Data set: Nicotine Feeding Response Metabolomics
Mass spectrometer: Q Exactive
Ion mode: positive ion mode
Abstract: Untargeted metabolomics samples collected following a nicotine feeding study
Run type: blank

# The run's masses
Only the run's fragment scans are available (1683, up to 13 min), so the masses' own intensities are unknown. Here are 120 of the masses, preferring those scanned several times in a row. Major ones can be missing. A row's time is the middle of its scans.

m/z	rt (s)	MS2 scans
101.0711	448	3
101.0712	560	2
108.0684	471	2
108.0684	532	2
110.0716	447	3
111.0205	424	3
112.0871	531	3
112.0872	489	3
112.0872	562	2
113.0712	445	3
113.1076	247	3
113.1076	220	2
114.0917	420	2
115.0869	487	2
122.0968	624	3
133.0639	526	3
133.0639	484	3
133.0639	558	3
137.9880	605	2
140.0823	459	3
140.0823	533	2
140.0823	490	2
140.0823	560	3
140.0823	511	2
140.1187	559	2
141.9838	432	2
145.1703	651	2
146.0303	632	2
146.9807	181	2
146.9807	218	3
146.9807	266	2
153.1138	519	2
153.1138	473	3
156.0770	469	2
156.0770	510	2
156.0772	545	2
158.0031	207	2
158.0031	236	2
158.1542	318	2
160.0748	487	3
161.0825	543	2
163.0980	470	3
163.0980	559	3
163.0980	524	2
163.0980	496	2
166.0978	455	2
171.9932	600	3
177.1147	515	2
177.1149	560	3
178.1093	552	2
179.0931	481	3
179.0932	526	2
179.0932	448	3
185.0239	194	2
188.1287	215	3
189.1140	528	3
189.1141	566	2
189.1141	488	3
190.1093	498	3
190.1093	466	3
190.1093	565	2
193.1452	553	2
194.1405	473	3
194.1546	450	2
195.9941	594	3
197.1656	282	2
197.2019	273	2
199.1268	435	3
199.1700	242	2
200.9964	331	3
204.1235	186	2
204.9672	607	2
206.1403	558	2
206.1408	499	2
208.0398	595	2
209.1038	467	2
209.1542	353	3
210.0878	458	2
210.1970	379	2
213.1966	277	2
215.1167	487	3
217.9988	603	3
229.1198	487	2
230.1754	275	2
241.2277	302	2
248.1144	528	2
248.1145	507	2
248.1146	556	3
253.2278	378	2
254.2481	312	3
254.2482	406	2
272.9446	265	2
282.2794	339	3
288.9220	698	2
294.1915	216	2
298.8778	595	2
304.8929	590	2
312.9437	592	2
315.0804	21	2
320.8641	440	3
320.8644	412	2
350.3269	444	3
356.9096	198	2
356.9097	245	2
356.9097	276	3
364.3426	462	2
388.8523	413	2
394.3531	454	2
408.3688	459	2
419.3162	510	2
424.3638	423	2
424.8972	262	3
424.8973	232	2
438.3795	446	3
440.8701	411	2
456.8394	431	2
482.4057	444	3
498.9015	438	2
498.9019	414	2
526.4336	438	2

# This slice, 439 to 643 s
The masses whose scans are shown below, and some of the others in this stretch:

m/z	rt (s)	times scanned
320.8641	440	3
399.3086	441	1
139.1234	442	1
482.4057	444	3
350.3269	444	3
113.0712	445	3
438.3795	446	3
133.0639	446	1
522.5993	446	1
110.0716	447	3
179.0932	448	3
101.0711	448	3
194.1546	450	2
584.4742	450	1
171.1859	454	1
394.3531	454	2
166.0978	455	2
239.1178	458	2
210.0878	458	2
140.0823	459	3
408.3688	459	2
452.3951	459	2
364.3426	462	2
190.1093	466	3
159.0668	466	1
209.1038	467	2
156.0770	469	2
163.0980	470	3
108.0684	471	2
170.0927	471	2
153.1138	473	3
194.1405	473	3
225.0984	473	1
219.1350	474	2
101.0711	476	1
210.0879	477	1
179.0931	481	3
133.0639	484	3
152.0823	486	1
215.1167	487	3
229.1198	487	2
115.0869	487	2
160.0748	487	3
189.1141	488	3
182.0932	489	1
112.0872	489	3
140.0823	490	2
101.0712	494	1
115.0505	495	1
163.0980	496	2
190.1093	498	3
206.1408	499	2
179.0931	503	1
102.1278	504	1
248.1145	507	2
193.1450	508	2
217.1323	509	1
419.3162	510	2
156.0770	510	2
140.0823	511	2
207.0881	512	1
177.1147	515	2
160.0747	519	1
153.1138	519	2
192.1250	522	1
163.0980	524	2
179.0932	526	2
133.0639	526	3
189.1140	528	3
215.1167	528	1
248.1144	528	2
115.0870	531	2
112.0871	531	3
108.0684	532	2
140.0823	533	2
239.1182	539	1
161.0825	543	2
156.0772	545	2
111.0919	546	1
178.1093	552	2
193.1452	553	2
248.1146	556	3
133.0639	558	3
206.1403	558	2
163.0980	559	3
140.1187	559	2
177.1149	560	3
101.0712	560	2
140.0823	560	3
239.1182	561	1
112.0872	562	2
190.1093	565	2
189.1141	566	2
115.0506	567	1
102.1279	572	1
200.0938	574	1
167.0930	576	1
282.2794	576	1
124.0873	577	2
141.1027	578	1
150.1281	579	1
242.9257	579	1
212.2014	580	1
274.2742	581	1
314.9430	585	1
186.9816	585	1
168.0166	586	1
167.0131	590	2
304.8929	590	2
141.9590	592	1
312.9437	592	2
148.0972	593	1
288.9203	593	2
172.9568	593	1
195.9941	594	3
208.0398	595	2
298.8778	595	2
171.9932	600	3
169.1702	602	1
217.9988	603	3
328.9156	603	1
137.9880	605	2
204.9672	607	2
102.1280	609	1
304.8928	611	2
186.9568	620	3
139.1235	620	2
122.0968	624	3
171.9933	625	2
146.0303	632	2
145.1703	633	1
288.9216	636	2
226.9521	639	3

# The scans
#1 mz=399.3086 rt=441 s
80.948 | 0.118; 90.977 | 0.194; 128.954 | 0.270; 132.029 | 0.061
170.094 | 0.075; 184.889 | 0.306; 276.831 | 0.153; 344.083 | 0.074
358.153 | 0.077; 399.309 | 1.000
The ion is C21H44NaO5+. Another ion of the same compound would help confirm this. Much of the strong signal is not assigned to this ion.

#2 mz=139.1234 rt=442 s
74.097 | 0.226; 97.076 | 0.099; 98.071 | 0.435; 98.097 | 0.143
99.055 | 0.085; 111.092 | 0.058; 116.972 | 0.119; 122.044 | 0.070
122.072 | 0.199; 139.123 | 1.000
Best ion formula, uncertain: C8H15N2+. The call may need more than this one scan.

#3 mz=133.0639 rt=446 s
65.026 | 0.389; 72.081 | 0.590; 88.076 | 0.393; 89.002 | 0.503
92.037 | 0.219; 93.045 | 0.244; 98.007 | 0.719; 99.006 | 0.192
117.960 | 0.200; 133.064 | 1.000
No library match. No formula scored well. Fragments with one fitting formula: 93.045 C5H5N2+, 72.081 C4H10N+.

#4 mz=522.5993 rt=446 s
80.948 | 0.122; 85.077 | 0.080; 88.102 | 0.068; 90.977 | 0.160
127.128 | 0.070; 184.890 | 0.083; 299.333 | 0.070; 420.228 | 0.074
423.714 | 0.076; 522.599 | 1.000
Best ion formula, uncertain: C36H76N+. A better scan would help confirm this.

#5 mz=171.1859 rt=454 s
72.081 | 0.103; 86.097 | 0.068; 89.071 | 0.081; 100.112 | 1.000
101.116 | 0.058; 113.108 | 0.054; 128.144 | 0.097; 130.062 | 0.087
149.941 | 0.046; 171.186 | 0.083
Likely formula C10H22N2 ([M+H]+, ion C10H23N2+). (p = 0.87).
Peak assignments: 171.186 = C10H23N2+ precursor; 128.144 = C8H18N+ (loss of C2H5N); 113.108 = C6H13N2+ (loss of C4H10); 100.112 = C6H14N+ (loss of C4H9N); 86.097 = C5H12N+ (loss of C5H11N); 72.081 = C4H10N+ (loss of C6H13N)

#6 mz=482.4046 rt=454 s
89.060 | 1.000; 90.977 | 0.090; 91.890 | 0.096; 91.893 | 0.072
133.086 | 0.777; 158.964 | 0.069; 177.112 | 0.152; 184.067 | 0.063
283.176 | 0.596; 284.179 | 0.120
Likely formula C25H52O7 ([M+NH4]+, ion C25H56NO7+). (p = 0.87).
Ranked candidates for C25H52O7 [M+NH4]+: CCCCCCCCCCCCCOCCOCCOCCOCCOCCOCCO 0.23; CCCCCCCCCCCC(C)OCCOCCOCCOCCOCCOCCO (in silico) 0.09; something else 0.68
Peak assignments: 283.176 = C12H27O7+ (loss of C13H29N)

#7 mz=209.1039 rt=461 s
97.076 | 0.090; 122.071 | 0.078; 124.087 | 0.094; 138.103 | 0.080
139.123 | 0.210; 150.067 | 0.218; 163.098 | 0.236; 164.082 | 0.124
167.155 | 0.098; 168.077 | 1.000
Best ion formula, uncertain: C9H13N4O2+. (p = 0.88).
Peak assignments: 168.077 = C7H10N3O2+ (loss of C2H3N); 164.082 = C8H10N3O+ (loss of CH3NO); 163.098 = C8H11N4+ (loss of CH2O2); 150.067 = C7H8N3O+ (loss of C2H5NO); 138.103 = C7H12N3+ (loss of C2HNO2); 124.087 = C6H10N3+ (loss of C3H3NO2); 122.071 = C6H8N3+ (loss of C3H5NO2); 97.076 = C5H9N2+ (loss of C4H4N2O2)

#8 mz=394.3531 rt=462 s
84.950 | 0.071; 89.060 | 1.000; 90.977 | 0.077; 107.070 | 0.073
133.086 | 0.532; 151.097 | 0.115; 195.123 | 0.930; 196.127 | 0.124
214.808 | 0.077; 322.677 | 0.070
Likely formula C21H44O5 ([M+NH4]+, ion C21H48NO5+). (p = 0.89). Class: Organooxygen compounds. A better scan would help confirm this.
Ranked candidates for C21H44O5 [M+NH4]+: 2-[2-[2-(2-tridecoxyethoxy)ethoxy]ethoxy]ethanol, CCCCCCCCCCCCCOCCOCCOCCOCCO 0.14; CCCCCCCCCCCC(C)OCCOCCOCCOCCO (in silico) 0.03; something else 0.83
Peak assignments: 195.123 = C8H19O5+ (loss of C13H29N); 151.097 = C6H15O4+; 107.070 = C4H11O3+

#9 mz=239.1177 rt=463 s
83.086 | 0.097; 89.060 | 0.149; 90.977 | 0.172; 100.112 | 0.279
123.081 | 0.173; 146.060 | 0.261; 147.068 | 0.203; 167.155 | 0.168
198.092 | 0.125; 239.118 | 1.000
Best ion formula, uncertain: C15H15N2O+. A better scan would help confirm this.

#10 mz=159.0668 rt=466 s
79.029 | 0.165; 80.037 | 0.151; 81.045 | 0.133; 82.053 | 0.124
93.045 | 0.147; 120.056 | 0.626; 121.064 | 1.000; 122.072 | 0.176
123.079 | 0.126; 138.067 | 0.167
Best ion formula, uncertain: C8H7N4+. Another ion of the same compound would help confirm this.

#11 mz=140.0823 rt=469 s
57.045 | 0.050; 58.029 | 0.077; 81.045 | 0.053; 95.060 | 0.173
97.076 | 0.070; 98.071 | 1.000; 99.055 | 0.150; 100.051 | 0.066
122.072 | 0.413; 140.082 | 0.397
Likely formula C6H9N3O ([M+H]+, ion C6H10N3O+). (p = 0.85).
Peak assignments: 140.082 = C6H10N3O+ precursor; 122.072 = C6H8N3+ (loss of H2O); 100.051 = C3H6N3O+ (loss of C3H4); 99.055 = C4H7N2O+ (loss of C2H3N); 98.071 = C4H8N3+ (loss of C2H2O); 97.076 = C5H9N2+ (loss of HNCO); 95.060 = C5H7N2+ (loss of CH3NO); 81.045 = C4H5N2+ (loss of C2H5NO); 58.029 = C2H4NO+ (loss of C4H6N2); 57.045 = C2H5N2+ (loss of C4H5NO)

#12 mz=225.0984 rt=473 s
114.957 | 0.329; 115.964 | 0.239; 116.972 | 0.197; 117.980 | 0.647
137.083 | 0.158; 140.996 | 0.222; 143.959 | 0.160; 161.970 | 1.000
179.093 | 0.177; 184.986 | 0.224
Best ion formula, uncertain: C9H13N4O3+. The call may need more than this one scan. Much of the strong signal is not assigned to this ion.

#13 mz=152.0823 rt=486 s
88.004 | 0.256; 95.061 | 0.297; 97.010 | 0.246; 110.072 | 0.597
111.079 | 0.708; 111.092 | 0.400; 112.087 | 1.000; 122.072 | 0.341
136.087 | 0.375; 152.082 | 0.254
Likely formula C7H9N3O ([M+H]+, ion C7H10N3O+). (p = 0.79).
Peak assignments: 152.082 = C7H10N3O+ precursor; 122.072 = C6H8N3+ (loss of CH2O); 110.072 = C5H8N3+ (loss of C2H2O); 95.061 = C5H7N2+ (loss of C2H3NO)

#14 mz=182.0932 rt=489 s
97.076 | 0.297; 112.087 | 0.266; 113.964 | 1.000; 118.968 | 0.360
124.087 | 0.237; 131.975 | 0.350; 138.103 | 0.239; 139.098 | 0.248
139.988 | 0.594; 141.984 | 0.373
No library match. No formula scored well. Losses from the precursor: CO2 to 138.103. Fragments with one fitting formula: 138.103 C7H12N3+, 124.087 C6H10N3+, 112.087 C5H10N3+, 97.076 C5H9N2+.

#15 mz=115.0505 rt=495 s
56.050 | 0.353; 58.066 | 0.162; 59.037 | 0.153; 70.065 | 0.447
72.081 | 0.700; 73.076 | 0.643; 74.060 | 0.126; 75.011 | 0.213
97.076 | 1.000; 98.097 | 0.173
Best ion formula, uncertain: C4H7N2O2+. The call may need more than this one scan. Much of the strong signal is not assigned to this ion.

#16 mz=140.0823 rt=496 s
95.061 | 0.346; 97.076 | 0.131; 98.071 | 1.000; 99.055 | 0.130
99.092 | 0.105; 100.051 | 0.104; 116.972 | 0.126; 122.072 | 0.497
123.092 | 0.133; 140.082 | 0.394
Likely formula C6H9N3O ([M+H]+, ion C6H10N3O+). (p = 0.85).
Peak assignments: 140.082 = C6H10N3O+ precursor; 122.072 = C6H8N3+ (loss of H2O); 100.051 = C3H6N3O+ (loss of C3H4); 99.055 = C4H7N2O+ (loss of C2H3N); 98.071 = C4H8N3+ (loss of C2H2O); 97.076 = C5H9N2+ (loss of HNCO); 95.061 = C5H7N2+ (loss of CH3NO)

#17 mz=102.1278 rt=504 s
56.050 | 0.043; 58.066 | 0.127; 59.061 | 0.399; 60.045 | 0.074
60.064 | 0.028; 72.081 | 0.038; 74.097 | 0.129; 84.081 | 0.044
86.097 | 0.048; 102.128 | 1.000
The ion is C6H16N+.

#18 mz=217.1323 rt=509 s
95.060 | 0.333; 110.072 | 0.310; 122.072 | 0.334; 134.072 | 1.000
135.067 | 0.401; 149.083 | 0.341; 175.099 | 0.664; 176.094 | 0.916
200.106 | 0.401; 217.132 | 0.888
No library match. No formula scored well. Losses from the precursor: NH3 to 200.106. Fragments with one fitting formula: 149.083 C7H9N4+, 95.060 C5H7N2+.

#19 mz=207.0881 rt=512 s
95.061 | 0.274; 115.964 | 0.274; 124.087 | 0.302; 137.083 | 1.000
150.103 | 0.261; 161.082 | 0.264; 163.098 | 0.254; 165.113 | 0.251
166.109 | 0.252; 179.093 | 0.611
Likely formula C9H10N4O2 ([M+H]+, ion C9H11N4O2+). (p = 0.70).
Peak assignments: 179.093 = C8H11N4O+ (loss of CO); 163.098 = C8H11N4+ (loss of CO2); 161.082 = C8H9N4+ (loss of CH2O2); 137.083 = C6H9N4+ (loss of C3H2O2); 124.087 = C6H10N3+ (loss of C3HNO2); 95.061 = C5H7N2+ (loss of C4H4N2O2)

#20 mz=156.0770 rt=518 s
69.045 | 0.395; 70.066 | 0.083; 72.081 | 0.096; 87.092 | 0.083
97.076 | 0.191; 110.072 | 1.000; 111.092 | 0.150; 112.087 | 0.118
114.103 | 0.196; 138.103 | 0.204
Tentatively histidine, NC(Cc1c[nH]cn1)C(=O)O (C6H9N3O2, [M+H]+). (p = 0.63).
Ranked candidates for C6H9N3O2 [M+H]+: histidine, NC(Cc1c[nH]cn1)C(=O)O 0.63; something else 0.37
Peak assignments: 112.087 = C5H10N3+ (loss of CO2); 110.072 = C5H8N3+ (loss of CH2O2); 97.076 = C5H9N2+ (loss of CHNO2); 72.081 = C4H10N+ (loss of C2N2O2); 70.066 = C4H8N+ (loss of C2H2N2O2); 69.045 = C3H5N2+ (loss of C3H5NO2)

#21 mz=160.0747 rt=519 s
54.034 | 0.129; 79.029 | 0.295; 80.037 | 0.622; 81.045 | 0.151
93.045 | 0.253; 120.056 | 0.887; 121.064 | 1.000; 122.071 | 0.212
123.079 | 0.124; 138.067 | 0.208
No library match. No formula scored well. Fragments with one fitting formula: 120.056 C6H6N3+, 93.045 C5H5N2+, 54.034 C3H4N+.

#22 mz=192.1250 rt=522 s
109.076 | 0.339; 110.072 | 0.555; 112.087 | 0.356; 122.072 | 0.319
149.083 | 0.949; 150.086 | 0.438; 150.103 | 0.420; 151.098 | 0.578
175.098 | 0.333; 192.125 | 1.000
Best ion formula, uncertain: C9H14N5+. (p = 0.88).
Peak assignments: 192.125 = C9H14N5+ precursor; 175.098 = C9H11N4+ (loss of NH3); 151.098 = C7H11N4+ (loss of C2H3N); 150.103 = C8H12N3+ (loss of CH2N2); 149.083 = C7H9N4+ (loss of C2H5N); 122.072 = C6H8N3+ (loss of C3H6N2); 112.087 = C5H10N3+ (loss of C4H4N2); 110.072 = C5H8N3+ (loss of C4H6N2); 109.076 = C6H9N2+ (loss of C3H5N3)

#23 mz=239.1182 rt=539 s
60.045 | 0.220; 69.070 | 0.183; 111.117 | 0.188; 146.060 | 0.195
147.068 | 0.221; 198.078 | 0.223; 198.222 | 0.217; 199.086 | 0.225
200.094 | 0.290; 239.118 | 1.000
Best ion formula, uncertain: C15H15N2O+. The call may need more than this one scan.

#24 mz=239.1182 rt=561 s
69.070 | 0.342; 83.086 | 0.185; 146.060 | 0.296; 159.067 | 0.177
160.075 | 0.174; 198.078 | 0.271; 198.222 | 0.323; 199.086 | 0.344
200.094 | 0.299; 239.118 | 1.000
Best ion formula, uncertain: C15H15N2O+. The call may need more than this one scan.

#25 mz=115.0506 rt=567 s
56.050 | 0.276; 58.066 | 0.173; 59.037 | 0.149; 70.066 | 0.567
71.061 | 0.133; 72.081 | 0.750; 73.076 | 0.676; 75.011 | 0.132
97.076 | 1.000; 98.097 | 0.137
Best ion formula, uncertain: C4H7N2O2+. The call may need more than this one scan. Much of the strong signal is not assigned to this ion.

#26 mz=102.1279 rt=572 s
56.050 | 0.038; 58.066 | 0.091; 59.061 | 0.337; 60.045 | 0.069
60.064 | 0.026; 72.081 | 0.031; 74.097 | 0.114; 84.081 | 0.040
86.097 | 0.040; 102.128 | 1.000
The ion is C6H16N+.

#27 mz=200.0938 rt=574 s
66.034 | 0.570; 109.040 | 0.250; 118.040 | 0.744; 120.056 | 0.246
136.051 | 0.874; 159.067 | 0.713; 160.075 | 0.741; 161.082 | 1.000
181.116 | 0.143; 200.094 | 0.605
Best ion formula, uncertain: C10H10N5+. The call may need more than this one scan. (p = 0.77).
Peak assignments: 200.094 = C10H10N5+ precursor; 161.082 = C8H9N4+ (loss of C2HN); 160.075 = C8H8N4+•; 159.067 = C8H7N4+ (loss of C2H3N); 120.056 = C6H6N3+ (loss of C4H4N2); 118.040 = C6H4N3+ (loss of C4H6N2); 66.034 = C4H4N+ (loss of C6H6N4)

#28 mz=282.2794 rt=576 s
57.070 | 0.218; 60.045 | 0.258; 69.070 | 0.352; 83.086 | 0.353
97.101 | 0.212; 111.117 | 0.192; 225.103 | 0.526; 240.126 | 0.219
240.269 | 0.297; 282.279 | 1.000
The ion is C18H36NO+. (p = 1.00).
Peak assignments: 282.279 = C18H36NO+ precursor; 240.269 = C16H34N+ (loss of C2H2O); 111.117 = C8H15+ (loss of C10H21NO); 97.101 = C7H13+ (loss of C11H23NO); 83.086 = C6H11+ (loss of C12H25NO); 69.070 = C5H9+; 60.045 = C2H6NO+; 57.070 = C4H9+

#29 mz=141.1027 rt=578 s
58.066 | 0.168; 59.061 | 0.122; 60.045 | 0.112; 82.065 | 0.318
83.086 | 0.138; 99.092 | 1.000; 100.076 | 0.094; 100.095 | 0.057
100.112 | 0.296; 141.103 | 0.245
Likely formula C7H12N2O ([M+H]+, ion C7H13N2O+). (p = 0.84).
Peak assignments: 141.103 = C7H13N2O+ precursor; 100.076 = C5H10NO+ (loss of C2H3N); 99.092 = C5H11N2+ (loss of C2H2O); 83.086 = C6H11+ (loss of CH2N2O); 82.065 = C5H8N+ (loss of C2H5NO); 60.045 = C2H6NO+ (loss of C5H7N); 59.061 = C2H7N2+ (loss of C5H6O); 58.066 = C3H8N+ (loss of C4H5NO)

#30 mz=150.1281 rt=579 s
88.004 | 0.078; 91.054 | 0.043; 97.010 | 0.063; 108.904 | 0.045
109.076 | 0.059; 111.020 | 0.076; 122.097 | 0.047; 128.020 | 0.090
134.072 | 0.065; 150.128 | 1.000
Best ion formula, uncertain: C10H16N+. A better scan would help confirm this.

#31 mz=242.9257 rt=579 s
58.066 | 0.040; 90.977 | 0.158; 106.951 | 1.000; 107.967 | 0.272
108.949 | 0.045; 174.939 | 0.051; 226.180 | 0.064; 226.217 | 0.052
Likely inorganic or metal-containing ion. (p = 0.80)

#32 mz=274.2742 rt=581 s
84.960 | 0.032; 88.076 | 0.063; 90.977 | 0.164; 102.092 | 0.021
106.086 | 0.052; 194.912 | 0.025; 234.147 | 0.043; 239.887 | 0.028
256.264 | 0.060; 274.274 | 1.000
The ion is C16H36NO2+.

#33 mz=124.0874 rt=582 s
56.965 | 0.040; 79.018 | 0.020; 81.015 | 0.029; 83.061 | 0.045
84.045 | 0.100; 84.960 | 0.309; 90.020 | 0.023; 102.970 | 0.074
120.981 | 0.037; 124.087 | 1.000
The ion is C6H10N3+. May be an in-source fragment.

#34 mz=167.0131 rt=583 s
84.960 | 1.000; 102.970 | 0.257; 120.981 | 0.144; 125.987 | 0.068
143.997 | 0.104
Likely inorganic or metal-containing ion. (p = 0.80)

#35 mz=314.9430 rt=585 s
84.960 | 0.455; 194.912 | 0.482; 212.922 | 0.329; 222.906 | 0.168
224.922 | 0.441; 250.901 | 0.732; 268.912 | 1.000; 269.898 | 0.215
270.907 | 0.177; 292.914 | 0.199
Likely inorganic or metal-containing ion. (p = 0.80)

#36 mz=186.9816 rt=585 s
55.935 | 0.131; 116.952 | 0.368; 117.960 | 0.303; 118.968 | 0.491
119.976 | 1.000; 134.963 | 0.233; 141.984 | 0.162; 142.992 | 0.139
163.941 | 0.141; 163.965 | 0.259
Likely inorganic or metal-containing ion. (p = 0.80)

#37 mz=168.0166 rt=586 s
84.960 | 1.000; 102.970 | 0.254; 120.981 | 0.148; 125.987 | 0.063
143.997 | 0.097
Likely inorganic or metal-containing ion. (p = 0.80)

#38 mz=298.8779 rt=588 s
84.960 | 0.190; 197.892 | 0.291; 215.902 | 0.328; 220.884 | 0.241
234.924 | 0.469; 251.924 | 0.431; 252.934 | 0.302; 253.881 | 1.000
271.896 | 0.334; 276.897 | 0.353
Likely inorganic or metal-containing ion. (p = 0.80)

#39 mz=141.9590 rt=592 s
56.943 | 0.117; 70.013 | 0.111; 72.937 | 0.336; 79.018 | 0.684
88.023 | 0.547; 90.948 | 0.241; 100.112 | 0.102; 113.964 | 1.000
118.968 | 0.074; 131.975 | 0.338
Likely inorganic or metal-containing ion. (p = 0.80)

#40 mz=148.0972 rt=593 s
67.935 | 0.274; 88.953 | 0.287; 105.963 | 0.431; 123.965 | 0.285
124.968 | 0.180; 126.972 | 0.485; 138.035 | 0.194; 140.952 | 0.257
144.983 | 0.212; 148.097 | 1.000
Best ion formula, uncertain: C6H14NO3+. The call may need more than this one scan. Much of the strong signal is not assigned to this ion.

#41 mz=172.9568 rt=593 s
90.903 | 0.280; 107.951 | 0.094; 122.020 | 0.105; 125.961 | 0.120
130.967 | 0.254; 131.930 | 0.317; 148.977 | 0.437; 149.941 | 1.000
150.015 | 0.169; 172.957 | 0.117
Likely inorganic or metal-containing ion. (p = 0.80)

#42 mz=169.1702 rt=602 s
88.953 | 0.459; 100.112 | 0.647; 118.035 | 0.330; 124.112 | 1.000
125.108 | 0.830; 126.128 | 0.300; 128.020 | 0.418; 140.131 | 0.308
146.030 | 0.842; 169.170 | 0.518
Best ion formula, uncertain: C10H21N2+. The call may need more than this one scan.

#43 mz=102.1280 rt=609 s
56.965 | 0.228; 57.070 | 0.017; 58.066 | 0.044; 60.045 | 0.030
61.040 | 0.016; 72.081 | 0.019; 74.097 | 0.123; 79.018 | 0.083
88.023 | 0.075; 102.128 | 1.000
Likely formula C6H15N ([M+H]+, ion C6H16N+).

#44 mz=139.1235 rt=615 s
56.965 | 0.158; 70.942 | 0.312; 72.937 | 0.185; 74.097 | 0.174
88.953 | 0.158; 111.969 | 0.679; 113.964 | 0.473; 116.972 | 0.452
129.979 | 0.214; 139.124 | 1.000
Best ion formula, uncertain: C8H15N2+. The call may need more than this one scan. Much of the strong signal is not assigned to this ion.

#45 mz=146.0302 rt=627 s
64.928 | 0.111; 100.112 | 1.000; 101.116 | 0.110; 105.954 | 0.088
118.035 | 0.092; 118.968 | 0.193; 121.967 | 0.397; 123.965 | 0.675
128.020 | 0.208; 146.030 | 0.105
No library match. No formula scored well. Losses from the precursor: H2O to 128.020.

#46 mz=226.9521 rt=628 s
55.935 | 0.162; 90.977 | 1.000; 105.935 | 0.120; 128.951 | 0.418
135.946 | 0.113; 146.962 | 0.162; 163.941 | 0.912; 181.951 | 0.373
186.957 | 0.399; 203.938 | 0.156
Likely salt cluster ion. (p = 0.80)

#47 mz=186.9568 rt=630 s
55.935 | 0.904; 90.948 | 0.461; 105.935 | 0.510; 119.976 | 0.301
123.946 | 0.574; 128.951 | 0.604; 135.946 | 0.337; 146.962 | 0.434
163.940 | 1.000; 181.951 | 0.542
Likely inorganic or metal-containing ion. (p = 0.80)

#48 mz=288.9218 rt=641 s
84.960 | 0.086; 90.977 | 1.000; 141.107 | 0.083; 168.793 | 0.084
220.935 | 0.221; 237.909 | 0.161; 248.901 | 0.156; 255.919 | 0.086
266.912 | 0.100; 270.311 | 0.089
Likely inorganic or metal-containing ion. (p = 0.80)

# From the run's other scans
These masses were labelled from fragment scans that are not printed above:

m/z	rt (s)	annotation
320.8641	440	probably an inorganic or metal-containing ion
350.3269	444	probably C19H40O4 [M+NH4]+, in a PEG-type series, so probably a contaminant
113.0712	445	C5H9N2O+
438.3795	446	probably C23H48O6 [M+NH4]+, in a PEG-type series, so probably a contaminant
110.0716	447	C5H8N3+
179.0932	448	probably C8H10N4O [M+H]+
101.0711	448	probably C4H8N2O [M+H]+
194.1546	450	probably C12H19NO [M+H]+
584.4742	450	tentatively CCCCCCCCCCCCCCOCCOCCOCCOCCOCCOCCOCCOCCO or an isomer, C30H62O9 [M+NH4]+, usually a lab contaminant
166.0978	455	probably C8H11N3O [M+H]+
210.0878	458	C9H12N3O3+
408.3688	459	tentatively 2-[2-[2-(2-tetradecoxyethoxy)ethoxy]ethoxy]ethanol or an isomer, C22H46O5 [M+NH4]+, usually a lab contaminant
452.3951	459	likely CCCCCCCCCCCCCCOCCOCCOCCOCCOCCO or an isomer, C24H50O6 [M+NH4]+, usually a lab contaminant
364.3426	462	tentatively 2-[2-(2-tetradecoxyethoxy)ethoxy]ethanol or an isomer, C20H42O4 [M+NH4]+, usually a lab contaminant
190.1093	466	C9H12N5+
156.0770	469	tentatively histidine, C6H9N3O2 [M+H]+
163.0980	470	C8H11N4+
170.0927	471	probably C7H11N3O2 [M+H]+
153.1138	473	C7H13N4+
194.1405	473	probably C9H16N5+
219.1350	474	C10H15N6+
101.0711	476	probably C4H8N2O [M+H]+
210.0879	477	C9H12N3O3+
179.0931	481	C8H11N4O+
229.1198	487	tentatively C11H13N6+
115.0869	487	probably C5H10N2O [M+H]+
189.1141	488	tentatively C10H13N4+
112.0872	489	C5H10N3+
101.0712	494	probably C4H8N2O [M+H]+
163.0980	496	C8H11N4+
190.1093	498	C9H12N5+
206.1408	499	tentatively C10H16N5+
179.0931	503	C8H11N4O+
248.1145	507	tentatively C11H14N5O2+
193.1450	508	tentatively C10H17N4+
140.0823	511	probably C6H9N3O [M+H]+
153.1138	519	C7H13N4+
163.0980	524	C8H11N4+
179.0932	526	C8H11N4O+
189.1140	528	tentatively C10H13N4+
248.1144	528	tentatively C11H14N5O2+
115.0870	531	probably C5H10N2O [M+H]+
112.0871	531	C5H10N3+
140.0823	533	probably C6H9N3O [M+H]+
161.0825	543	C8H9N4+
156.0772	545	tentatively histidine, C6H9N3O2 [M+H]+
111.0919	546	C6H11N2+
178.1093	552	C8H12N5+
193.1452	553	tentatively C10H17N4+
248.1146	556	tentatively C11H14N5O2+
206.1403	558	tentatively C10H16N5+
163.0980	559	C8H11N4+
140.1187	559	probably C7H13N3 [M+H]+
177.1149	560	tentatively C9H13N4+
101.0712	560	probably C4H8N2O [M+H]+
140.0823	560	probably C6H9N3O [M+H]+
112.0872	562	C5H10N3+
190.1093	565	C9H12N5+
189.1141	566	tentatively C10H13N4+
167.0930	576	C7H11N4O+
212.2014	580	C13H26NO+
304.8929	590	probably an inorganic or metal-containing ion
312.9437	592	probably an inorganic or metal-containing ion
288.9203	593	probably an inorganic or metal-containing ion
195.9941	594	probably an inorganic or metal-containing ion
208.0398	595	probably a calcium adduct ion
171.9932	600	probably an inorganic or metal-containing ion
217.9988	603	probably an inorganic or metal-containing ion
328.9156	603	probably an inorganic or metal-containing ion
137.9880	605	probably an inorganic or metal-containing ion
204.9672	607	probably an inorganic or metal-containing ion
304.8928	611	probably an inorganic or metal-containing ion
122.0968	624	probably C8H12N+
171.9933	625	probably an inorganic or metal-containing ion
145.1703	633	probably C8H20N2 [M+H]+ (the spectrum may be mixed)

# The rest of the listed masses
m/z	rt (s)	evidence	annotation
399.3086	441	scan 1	probably C21H44NaO5+ (the spectrum may be mixed)
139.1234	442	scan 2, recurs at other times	tentatively C8H15N2+ (perhaps background, or a peak's tail)
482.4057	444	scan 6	probably C25H52O7 [M+NH4]+, in a PEG-type series, so probably a contaminant
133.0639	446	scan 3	unassigned
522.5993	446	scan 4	tentatively C36H76N+
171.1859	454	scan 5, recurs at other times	probably C10H22N2 [M+H]+ (perhaps background, or a peak's tail)
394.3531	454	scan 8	probably C21H44O5 [M+NH4]+, in a PEG-type series, so probably a contaminant
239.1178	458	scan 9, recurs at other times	tentatively C15H15N2O+ (perhaps background, or a peak's tail)
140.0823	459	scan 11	probably C6H9N3O [M+H]+
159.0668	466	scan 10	tentatively C8H7N4+
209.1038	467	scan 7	tentatively C9H13N4O2+
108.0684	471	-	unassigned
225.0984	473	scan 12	tentatively C9H13N4O3+ (the spectrum may be mixed)
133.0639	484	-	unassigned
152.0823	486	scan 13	probably C7H9N3O [M+H]+
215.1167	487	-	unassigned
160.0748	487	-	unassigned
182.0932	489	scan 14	unassigned
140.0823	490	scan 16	probably C6H9N3O [M+H]+
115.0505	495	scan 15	tentatively C4H7N2O2+ (the spectrum may be mixed)
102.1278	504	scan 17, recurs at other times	probably C6H16N+ (perhaps background, or a peak's tail)
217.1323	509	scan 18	unassigned
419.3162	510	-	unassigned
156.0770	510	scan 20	tentatively histidine, C6H9N3O2 [M+H]+
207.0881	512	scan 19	probably C9H10N4O2 [M+H]+
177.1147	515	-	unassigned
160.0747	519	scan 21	unassigned
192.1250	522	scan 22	tentatively C9H14N5+
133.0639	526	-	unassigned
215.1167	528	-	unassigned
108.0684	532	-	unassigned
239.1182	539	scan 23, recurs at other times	tentatively C15H15N2O+ (perhaps background, or a peak's tail)
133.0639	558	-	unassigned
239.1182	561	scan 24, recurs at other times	tentatively C15H15N2O+ (perhaps background, or a peak's tail)
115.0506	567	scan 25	tentatively C4H7N2O2+ (the spectrum may be mixed)
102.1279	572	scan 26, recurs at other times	probably C6H16N+ (perhaps background, or a peak's tail)
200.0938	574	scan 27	tentatively C10H10N5+
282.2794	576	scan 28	C18H36NO+
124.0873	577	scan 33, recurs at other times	probably C6H10N3+ (perhaps background, or a peak's tail)
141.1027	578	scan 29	probably C7H12N2O [M+H]+
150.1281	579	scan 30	tentatively C10H16N+
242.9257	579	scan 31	probably an inorganic or metal-containing ion
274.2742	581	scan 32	probably C16H36NO2+
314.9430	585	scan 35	probably an inorganic or metal-containing ion
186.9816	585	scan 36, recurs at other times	probably an inorganic or metal-containing ion (perhaps background, or a peak's tail)
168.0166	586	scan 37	probably an inorganic or metal-containing ion
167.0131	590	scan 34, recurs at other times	probably an inorganic or metal-containing ion (perhaps background, or a peak's tail)
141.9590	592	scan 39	probably an inorganic or metal-containing ion
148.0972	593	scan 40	tentatively C6H14NO3+ (the spectrum may be mixed)
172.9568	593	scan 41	probably an inorganic or metal-containing ion
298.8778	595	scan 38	probably an inorganic or metal-containing ion
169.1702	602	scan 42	tentatively C10H21N2+
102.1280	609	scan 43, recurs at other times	probably C6H15N [M+H]+ (perhaps background, or a peak's tail)
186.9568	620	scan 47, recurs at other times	probably an inorganic or metal-containing ion (perhaps background, or a peak's tail)
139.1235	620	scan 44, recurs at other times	tentatively C8H15N2+ (the spectrum may be mixed) (perhaps background, or a peak's tail)
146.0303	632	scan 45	unassigned
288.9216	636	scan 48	probably an inorganic or metal-containing ion
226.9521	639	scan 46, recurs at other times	probably a salt cluster ion (perhaps background, or a peak's tail)